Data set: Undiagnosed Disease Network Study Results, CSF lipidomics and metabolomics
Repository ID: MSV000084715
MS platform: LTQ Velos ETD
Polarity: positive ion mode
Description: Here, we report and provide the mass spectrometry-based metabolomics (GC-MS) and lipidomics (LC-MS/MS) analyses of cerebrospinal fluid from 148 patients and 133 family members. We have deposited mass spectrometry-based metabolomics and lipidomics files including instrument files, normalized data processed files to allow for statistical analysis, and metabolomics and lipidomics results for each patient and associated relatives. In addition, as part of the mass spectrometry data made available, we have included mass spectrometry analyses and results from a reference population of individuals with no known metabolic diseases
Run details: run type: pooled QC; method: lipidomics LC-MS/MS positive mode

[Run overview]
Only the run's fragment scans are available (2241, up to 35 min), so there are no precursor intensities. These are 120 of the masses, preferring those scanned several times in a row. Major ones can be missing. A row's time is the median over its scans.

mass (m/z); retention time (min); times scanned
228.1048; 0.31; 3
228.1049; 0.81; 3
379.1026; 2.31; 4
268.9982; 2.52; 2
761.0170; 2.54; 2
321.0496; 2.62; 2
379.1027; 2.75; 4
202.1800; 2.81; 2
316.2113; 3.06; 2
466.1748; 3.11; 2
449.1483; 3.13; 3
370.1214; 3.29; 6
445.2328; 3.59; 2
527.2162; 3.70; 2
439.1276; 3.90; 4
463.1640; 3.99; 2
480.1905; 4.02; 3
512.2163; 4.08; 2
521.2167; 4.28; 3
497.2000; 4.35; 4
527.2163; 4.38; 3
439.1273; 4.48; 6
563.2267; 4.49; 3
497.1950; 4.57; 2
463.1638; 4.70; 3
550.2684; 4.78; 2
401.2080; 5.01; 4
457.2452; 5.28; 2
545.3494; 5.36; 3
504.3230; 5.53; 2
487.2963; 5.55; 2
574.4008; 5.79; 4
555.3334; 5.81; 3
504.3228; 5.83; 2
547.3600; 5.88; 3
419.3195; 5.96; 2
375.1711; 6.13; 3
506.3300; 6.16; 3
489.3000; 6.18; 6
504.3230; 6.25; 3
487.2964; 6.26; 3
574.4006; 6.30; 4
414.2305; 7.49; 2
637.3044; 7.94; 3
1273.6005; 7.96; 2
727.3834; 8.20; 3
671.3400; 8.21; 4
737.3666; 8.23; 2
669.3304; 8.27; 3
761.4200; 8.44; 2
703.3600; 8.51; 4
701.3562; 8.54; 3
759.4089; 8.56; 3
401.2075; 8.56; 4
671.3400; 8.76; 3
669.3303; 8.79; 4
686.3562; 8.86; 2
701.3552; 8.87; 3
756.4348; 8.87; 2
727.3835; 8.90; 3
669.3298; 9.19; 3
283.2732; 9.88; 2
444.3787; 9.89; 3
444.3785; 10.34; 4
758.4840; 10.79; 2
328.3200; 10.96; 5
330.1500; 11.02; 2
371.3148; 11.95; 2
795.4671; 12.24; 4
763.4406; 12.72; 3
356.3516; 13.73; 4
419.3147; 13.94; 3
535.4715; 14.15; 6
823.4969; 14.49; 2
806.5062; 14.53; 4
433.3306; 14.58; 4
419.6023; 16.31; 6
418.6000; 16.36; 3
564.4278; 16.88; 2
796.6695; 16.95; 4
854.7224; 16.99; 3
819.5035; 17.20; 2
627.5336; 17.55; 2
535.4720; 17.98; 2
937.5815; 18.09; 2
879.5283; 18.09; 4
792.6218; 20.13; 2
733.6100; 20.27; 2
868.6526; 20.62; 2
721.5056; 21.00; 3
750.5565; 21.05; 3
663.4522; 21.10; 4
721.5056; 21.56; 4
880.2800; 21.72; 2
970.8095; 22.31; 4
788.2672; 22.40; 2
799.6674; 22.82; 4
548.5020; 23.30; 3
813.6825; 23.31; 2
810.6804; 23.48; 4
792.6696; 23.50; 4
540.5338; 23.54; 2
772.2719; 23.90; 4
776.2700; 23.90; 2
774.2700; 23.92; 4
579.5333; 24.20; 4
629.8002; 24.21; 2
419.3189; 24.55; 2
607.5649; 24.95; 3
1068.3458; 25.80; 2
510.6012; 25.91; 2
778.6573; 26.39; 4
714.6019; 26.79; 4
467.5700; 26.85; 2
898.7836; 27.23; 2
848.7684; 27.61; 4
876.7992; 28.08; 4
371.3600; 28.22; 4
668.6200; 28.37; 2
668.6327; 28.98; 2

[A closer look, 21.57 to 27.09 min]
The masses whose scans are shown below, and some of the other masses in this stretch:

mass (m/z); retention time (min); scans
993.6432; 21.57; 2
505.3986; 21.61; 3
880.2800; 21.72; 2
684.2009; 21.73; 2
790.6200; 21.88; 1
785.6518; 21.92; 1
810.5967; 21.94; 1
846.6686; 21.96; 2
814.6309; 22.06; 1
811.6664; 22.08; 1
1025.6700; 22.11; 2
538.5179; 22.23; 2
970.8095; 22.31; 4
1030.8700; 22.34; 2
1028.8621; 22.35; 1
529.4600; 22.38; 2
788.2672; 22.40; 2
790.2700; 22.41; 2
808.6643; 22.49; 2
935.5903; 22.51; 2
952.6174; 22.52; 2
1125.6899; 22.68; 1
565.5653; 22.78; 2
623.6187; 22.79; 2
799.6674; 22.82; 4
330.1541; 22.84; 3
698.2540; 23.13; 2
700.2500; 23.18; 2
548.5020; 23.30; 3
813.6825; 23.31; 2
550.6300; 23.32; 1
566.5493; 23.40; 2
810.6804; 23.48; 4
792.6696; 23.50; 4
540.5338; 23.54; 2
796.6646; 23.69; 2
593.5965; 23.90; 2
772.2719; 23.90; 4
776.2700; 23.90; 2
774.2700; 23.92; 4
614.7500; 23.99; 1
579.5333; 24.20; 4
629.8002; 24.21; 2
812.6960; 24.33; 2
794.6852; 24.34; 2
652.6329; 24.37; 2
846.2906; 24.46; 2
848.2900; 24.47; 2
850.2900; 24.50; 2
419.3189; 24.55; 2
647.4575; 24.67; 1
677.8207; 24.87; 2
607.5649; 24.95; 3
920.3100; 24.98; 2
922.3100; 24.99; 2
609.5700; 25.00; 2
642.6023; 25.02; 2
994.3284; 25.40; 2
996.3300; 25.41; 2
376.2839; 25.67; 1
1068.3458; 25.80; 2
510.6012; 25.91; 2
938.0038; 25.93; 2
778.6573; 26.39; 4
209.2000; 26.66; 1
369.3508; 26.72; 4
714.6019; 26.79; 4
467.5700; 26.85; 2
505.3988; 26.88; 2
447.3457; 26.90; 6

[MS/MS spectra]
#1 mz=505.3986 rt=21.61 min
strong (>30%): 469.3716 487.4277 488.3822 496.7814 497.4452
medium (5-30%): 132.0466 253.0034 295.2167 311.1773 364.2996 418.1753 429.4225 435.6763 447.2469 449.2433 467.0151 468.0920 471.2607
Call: Ion formula probably C30H53N2O4+. This scan alone may not settle the call. Much of the strong signal is not assigned to this ion.

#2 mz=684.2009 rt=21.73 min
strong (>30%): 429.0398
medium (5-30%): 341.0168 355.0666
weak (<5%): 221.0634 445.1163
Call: Reads as siloxane background ion. This scan alone may not settle the call. Estimated probability 0.93.

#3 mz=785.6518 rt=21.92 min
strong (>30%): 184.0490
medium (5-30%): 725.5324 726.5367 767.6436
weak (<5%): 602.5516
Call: Precursor loses H2O to 767.6436. Likely the lipid SM 40:2;O2 (C45H89N2O6P, [M+H]+). This scan alone may not settle the call. Estimated probability 0.88.

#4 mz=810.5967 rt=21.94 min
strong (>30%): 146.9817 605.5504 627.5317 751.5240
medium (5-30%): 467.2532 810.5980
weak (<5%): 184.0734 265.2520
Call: Precursor loses C3H9N to 751.5240. Composition C44H86NNaO8P+; not identified further. This scan alone may not settle the call. Estimated probability 0.92.

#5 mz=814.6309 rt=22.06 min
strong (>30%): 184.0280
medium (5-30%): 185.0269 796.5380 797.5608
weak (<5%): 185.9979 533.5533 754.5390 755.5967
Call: Composition C46H89NO8P+; not identified further. Estimated probability 0.96. Likely class: Glycerophospholipids. This scan alone may not settle the call.

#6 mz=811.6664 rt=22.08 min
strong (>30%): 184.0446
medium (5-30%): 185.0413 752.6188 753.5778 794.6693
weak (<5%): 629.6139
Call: Ion formula probably C47H92N2O6P+. This scan alone may not settle the call.

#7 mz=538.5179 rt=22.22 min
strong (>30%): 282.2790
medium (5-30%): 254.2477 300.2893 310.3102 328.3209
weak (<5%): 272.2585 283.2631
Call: Assigned product ions: 328.3209 C20H42NO2+, 310.3102 C20H40NO+, 300.2893 C18H38NO2+, 283.2631 C18H35O2+, 282.2790 C18H36NO+, 254.2477 C16H32NO+. Likely formula C34H67NO3 ([M+H]+, ion C34H68NO3+). Estimated probability 0.98. Likely class: Fatty Acyls.
Possible structures for C34H67NO3 [M+H]+ (probability):
- 0.25 2-(hexadecanoylamino)ethyl hexadecanoate, CCCCCCCCCCCCCCCC(=O)NCCOC(=O)CCCCCCCCCCCCCCC
- 0.06 N-hexadecanoyl-N-(2-hydroxyethyl)hexadecanamide, CCCCCCCCCCCCCCCC(=O)N(CCO)C(=O)CCCCCCCCCCCCCCC
- 0.69 none of these

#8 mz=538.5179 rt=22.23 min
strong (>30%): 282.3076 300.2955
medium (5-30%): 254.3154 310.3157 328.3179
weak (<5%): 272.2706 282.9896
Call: Ion formula probably C34H68NO3+. This scan alone may not settle the call. Much of the strong signal is not assigned to this ion.

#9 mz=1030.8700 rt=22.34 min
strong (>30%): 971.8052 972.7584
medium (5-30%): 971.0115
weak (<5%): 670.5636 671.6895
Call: Ion formula probably C67H114NO6+.

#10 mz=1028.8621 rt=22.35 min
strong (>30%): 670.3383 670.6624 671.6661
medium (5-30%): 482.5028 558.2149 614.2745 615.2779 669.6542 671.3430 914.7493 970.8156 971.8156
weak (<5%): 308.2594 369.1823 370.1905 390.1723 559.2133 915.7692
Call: Ion formula probably C67H114NO6+. This scan alone may not settle the call.

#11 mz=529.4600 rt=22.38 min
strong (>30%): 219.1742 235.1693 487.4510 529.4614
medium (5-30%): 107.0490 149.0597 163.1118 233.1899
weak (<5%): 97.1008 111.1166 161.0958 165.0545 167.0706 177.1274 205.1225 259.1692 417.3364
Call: Precursor loses C2H2O to 487.4510. Fragment formulas: 487.4510 C33H59O2+, 235.1693 C15H23O2+, 233.1899 C16H25O+, 219.1742 C15H23O+, 149.0597 C9H9O2+, 107.0490 C7H7O+. Ion formula probably C35H61O3+. Estimated probability 0.66.
Possible structures for C35H60O3 [M+H]+ (probability):
- 0.12 CCCCCCCCCCCCCCCCCCOC(=O)C=Cc1cc(C(C)(C)C)c(O)c(C(C)(C)C)c1
- 0.88 none of these

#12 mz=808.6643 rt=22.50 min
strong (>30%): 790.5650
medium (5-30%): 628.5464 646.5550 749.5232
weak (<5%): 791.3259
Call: Composition C48H90NO8+; not identified further. This scan alone may not settle the call. Much of the strong signal is not assigned to this ion.

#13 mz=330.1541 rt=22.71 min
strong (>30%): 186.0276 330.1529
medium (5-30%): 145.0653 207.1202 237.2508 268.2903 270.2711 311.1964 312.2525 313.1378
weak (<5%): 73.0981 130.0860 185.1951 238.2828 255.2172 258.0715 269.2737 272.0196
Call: Fragments with one fitting formula: 130.0860 C6H12NO2+. No formula scored well. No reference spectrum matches.

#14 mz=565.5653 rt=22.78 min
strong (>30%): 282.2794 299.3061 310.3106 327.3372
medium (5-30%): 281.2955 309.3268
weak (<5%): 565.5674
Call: Assigned ions: 327.3372 C20H43N2O+, 310.3106 C20H40NO+, 309.3268 C20H41N2+, 299.3061 C18H39N2O+, 282.2794 C18H36NO+, 281.2955 C18H37N2+. Composition C36H73N2O2+; not identified further. Estimated probability 1.00. Likely class: Fatty Acyls.

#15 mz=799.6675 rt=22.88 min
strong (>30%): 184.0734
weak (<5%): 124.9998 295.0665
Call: Lipid SM 41:2;O2 (C46H91N2O6P, [M+H]+); chains and positions are not fixed. Estimated probability 0.97.

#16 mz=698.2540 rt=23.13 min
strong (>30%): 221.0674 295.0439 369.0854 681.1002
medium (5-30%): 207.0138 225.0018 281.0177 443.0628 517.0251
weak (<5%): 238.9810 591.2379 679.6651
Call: Reads as siloxane background ion. This scan alone may not settle the call. Estimated probability 0.93.

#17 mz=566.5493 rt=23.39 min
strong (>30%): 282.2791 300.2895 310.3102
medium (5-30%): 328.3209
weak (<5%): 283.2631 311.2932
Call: Fragment formulas: 310.3102 C20H40NO+, 282.2791 C18H36NO+. Likely formula C36H71NO3 ([M+H]+, ion C36H72NO3+). Estimated probability 0.99.
Possible structures for C36H71NO3 [M+H]+ (probability):
- 0.06 N-hexadecanoyl-N-(2-hydroxyethyl)octadecanamide, CCCCCCCCCCCCCCCCCC(=O)N(CCO)C(=O)CCCCCCCCCCCCCCC
- 0.03 CCCCCCCCCCCCCCCCCC(=O)NCCOC(=O)CCCCCCCCCCCCCCC (in silico)
- 0.03 CCCCCCCCCCCCCCCCCC(=O)OCCNC(=O)CCCCCCCCCCCCCCC (in silico)
- 0.88 none of these

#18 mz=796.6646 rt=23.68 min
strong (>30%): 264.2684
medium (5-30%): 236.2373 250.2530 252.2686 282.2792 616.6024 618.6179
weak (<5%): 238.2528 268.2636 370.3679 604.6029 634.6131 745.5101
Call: Peaks explained: 618.6179 C41H80NO2+, 616.6024 C41H78NO2+, 282.2792 C18H36NO+, 264.2684 C18H34N+, 252.2686 C17H34N+, 250.2530 C17H32N+. hexosylceramide; HexCer 18:1;O2/23:1; C47H89NO8; [M+H]+.

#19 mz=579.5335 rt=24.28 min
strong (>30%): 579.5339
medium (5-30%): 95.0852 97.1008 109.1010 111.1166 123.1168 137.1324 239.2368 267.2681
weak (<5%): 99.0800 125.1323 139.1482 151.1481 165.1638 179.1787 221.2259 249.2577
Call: Fragments: 109.1010 C8H13+, 95.0852 C7H11+. Composition C37H71O4+; not identified further. Estimated probability 1.00.

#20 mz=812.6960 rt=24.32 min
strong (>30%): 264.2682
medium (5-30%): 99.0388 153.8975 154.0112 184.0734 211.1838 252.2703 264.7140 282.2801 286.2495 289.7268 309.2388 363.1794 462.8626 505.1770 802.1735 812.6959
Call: Fragments are those of a hexosylceramide. Mass fits HexCer 18:1;O2/24:0, C48H93NO8, as [M+H]+.

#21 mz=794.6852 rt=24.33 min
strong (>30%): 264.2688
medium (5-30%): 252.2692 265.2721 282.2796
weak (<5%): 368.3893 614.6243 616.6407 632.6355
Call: Assigned product ions: 282.2796 C18H36NO+, 264.2688 C18H34N+, 252.2692 C17H34N+. Likely formula C48H93NO8 ([M+H-H2O]+, ion C48H92NO7+). Estimated probability 0.99.

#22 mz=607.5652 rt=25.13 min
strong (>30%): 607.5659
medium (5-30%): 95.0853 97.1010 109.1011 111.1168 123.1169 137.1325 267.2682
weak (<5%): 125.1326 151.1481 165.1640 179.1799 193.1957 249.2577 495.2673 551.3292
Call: Fragments: 267.2682 C18H35O+, 109.1011 C8H13+, 97.1010 C7H13+, 95.0853 C7H11+. Composition C39H75O4+; not identified further. Estimated probability 1.00.

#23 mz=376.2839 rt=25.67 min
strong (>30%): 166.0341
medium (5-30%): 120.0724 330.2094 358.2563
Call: Ion formula probably C23H38NO3+. Much of the strong signal is not assigned to this ion.

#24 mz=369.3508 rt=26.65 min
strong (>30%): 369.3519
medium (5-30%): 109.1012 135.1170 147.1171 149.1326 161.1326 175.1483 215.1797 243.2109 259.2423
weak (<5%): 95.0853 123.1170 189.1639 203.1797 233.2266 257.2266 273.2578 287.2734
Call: Fragment formulas: 175.1483 C13H19+, 161.1326 C12H17+, 149.1326 C11H17+, 147.1171 C11H15+, 135.1170 C10H15+, 109.1012 C8H13+. Composition C27H45+; not identified further. Estimated probability 1.00.

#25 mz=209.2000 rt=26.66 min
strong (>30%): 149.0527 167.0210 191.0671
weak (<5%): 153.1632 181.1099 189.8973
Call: Ion formula probably C13H25N2+. This scan alone may not settle the call. Much of the strong signal is not assigned to this ion.

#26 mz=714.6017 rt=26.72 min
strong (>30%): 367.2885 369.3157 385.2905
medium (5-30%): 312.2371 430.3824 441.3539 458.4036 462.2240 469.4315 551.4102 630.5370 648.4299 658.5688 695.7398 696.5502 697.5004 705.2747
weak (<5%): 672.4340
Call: Ion formula probably C45H80NO5+.

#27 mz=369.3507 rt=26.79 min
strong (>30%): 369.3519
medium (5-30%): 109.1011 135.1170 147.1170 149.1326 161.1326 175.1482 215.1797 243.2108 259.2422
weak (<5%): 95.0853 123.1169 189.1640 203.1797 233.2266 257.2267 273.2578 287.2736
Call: Assigned ions: 243.2108 C18H27+, 175.1482 C13H19+, 161.1326 C12H17+, 147.1170 C11H15+, 135.1170 C10H15+, 109.1011 C8H13+. Composition C27H45+; not identified further. Estimated probability 1.00. Likely class: Steroids and steroid derivatives.

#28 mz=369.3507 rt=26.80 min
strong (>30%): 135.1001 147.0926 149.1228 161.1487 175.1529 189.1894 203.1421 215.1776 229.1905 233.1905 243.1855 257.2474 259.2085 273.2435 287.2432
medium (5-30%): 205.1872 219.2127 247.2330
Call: Ion formula probably C27H45+. This scan alone may not settle the call. Much of the strong signal is not assigned to this ion.

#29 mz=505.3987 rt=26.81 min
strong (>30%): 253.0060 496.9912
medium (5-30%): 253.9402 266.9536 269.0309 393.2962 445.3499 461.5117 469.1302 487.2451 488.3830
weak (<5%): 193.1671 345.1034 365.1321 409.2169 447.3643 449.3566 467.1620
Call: Ion formula probably C30H53N2O4+. This scan alone may not settle the call. Much of the strong signal is not assigned to this ion.

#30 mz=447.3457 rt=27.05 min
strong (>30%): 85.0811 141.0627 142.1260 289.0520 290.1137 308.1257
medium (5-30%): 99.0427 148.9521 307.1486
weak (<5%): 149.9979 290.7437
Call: Ion formula probably C28H47O4+. This scan alone may not settle the call. Much of the strong signal is not assigned to this ion.

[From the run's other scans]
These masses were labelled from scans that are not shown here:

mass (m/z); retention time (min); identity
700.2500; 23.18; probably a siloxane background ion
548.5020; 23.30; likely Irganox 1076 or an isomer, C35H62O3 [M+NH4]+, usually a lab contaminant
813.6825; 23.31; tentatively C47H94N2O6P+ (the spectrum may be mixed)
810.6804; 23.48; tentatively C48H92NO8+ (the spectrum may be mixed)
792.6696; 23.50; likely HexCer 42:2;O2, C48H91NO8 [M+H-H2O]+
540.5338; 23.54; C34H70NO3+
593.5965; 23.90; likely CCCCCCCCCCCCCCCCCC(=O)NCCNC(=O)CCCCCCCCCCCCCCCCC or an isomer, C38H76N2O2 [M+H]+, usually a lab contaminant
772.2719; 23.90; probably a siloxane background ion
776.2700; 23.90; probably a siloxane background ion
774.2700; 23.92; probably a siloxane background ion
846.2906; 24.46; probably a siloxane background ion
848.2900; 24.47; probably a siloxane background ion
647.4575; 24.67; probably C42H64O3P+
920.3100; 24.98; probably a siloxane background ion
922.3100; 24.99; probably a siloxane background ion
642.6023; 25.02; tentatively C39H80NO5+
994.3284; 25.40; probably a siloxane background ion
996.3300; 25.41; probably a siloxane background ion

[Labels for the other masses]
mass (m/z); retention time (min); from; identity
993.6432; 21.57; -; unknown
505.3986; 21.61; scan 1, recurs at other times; tentatively C30H53N2O4+ (the spectrum may be mixed) (perhaps background, or a peak's tail)
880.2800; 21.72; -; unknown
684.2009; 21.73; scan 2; probably a siloxane background ion
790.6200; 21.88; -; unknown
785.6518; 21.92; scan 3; likely SM 40:2;O2, C45H89N2O6P [M+H]+
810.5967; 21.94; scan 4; probably C44H86NNaO8P+
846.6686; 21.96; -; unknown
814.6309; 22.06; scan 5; probably C46H89NO8P+
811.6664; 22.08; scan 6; tentatively C47H92N2O6P+
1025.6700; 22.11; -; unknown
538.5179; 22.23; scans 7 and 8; probably C34H67NO3 [M+H]+
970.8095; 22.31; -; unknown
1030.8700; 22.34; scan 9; perhaps an isotope peak of C67H114NO6+
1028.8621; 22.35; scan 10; tentatively C67H114NO6+
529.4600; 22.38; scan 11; tentatively C35H61O3+
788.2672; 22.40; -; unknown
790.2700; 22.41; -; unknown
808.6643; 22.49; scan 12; probably C48H90NO8+ (the spectrum may be mixed)
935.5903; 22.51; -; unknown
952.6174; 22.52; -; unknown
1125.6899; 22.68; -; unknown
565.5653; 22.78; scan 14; C36H73N2O2+
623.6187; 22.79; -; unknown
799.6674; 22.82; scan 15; SM 41:2;O2, C46H91N2O6P [M+H]+
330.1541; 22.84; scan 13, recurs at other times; unknown (perhaps background, or a peak's tail)
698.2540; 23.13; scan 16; probably a siloxane background ion
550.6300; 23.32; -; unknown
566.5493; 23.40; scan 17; probably C36H71NO3 [M+H]+
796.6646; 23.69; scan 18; HexCer 18:1;O2/23:1, C47H89NO8 [M+H]+
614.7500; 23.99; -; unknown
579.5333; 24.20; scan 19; C37H71O4+
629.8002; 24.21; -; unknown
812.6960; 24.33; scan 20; HexCer 18:1;O2/24:0, C48H93NO8 [M+H]+
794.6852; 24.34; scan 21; probably C48H93NO8 [M+H-H2O]+
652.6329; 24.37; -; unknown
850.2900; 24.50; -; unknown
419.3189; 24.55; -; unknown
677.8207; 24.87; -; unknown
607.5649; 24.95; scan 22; C39H75O4+
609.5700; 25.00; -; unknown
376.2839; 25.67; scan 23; tentatively C23H38NO3+ (the spectrum may be mixed)
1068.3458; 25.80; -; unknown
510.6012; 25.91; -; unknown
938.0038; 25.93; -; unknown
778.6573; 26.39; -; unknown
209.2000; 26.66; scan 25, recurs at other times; tentatively C13H25N2+ (the spectrum may be mixed) (perhaps background, or a peak's tail)
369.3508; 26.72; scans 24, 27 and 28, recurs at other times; C27H45+ (perhaps background, or a peak's tail)
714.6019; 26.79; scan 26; tentatively C45H80NO5+
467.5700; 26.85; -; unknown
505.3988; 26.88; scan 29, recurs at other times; tentatively C30H53N2O4+ (the spectrum may be mixed) (perhaps background, or a peak's tail)
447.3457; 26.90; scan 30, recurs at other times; tentatively C28H47O4+ (the spectrum may be mixed) (perhaps background, or a peak's tail)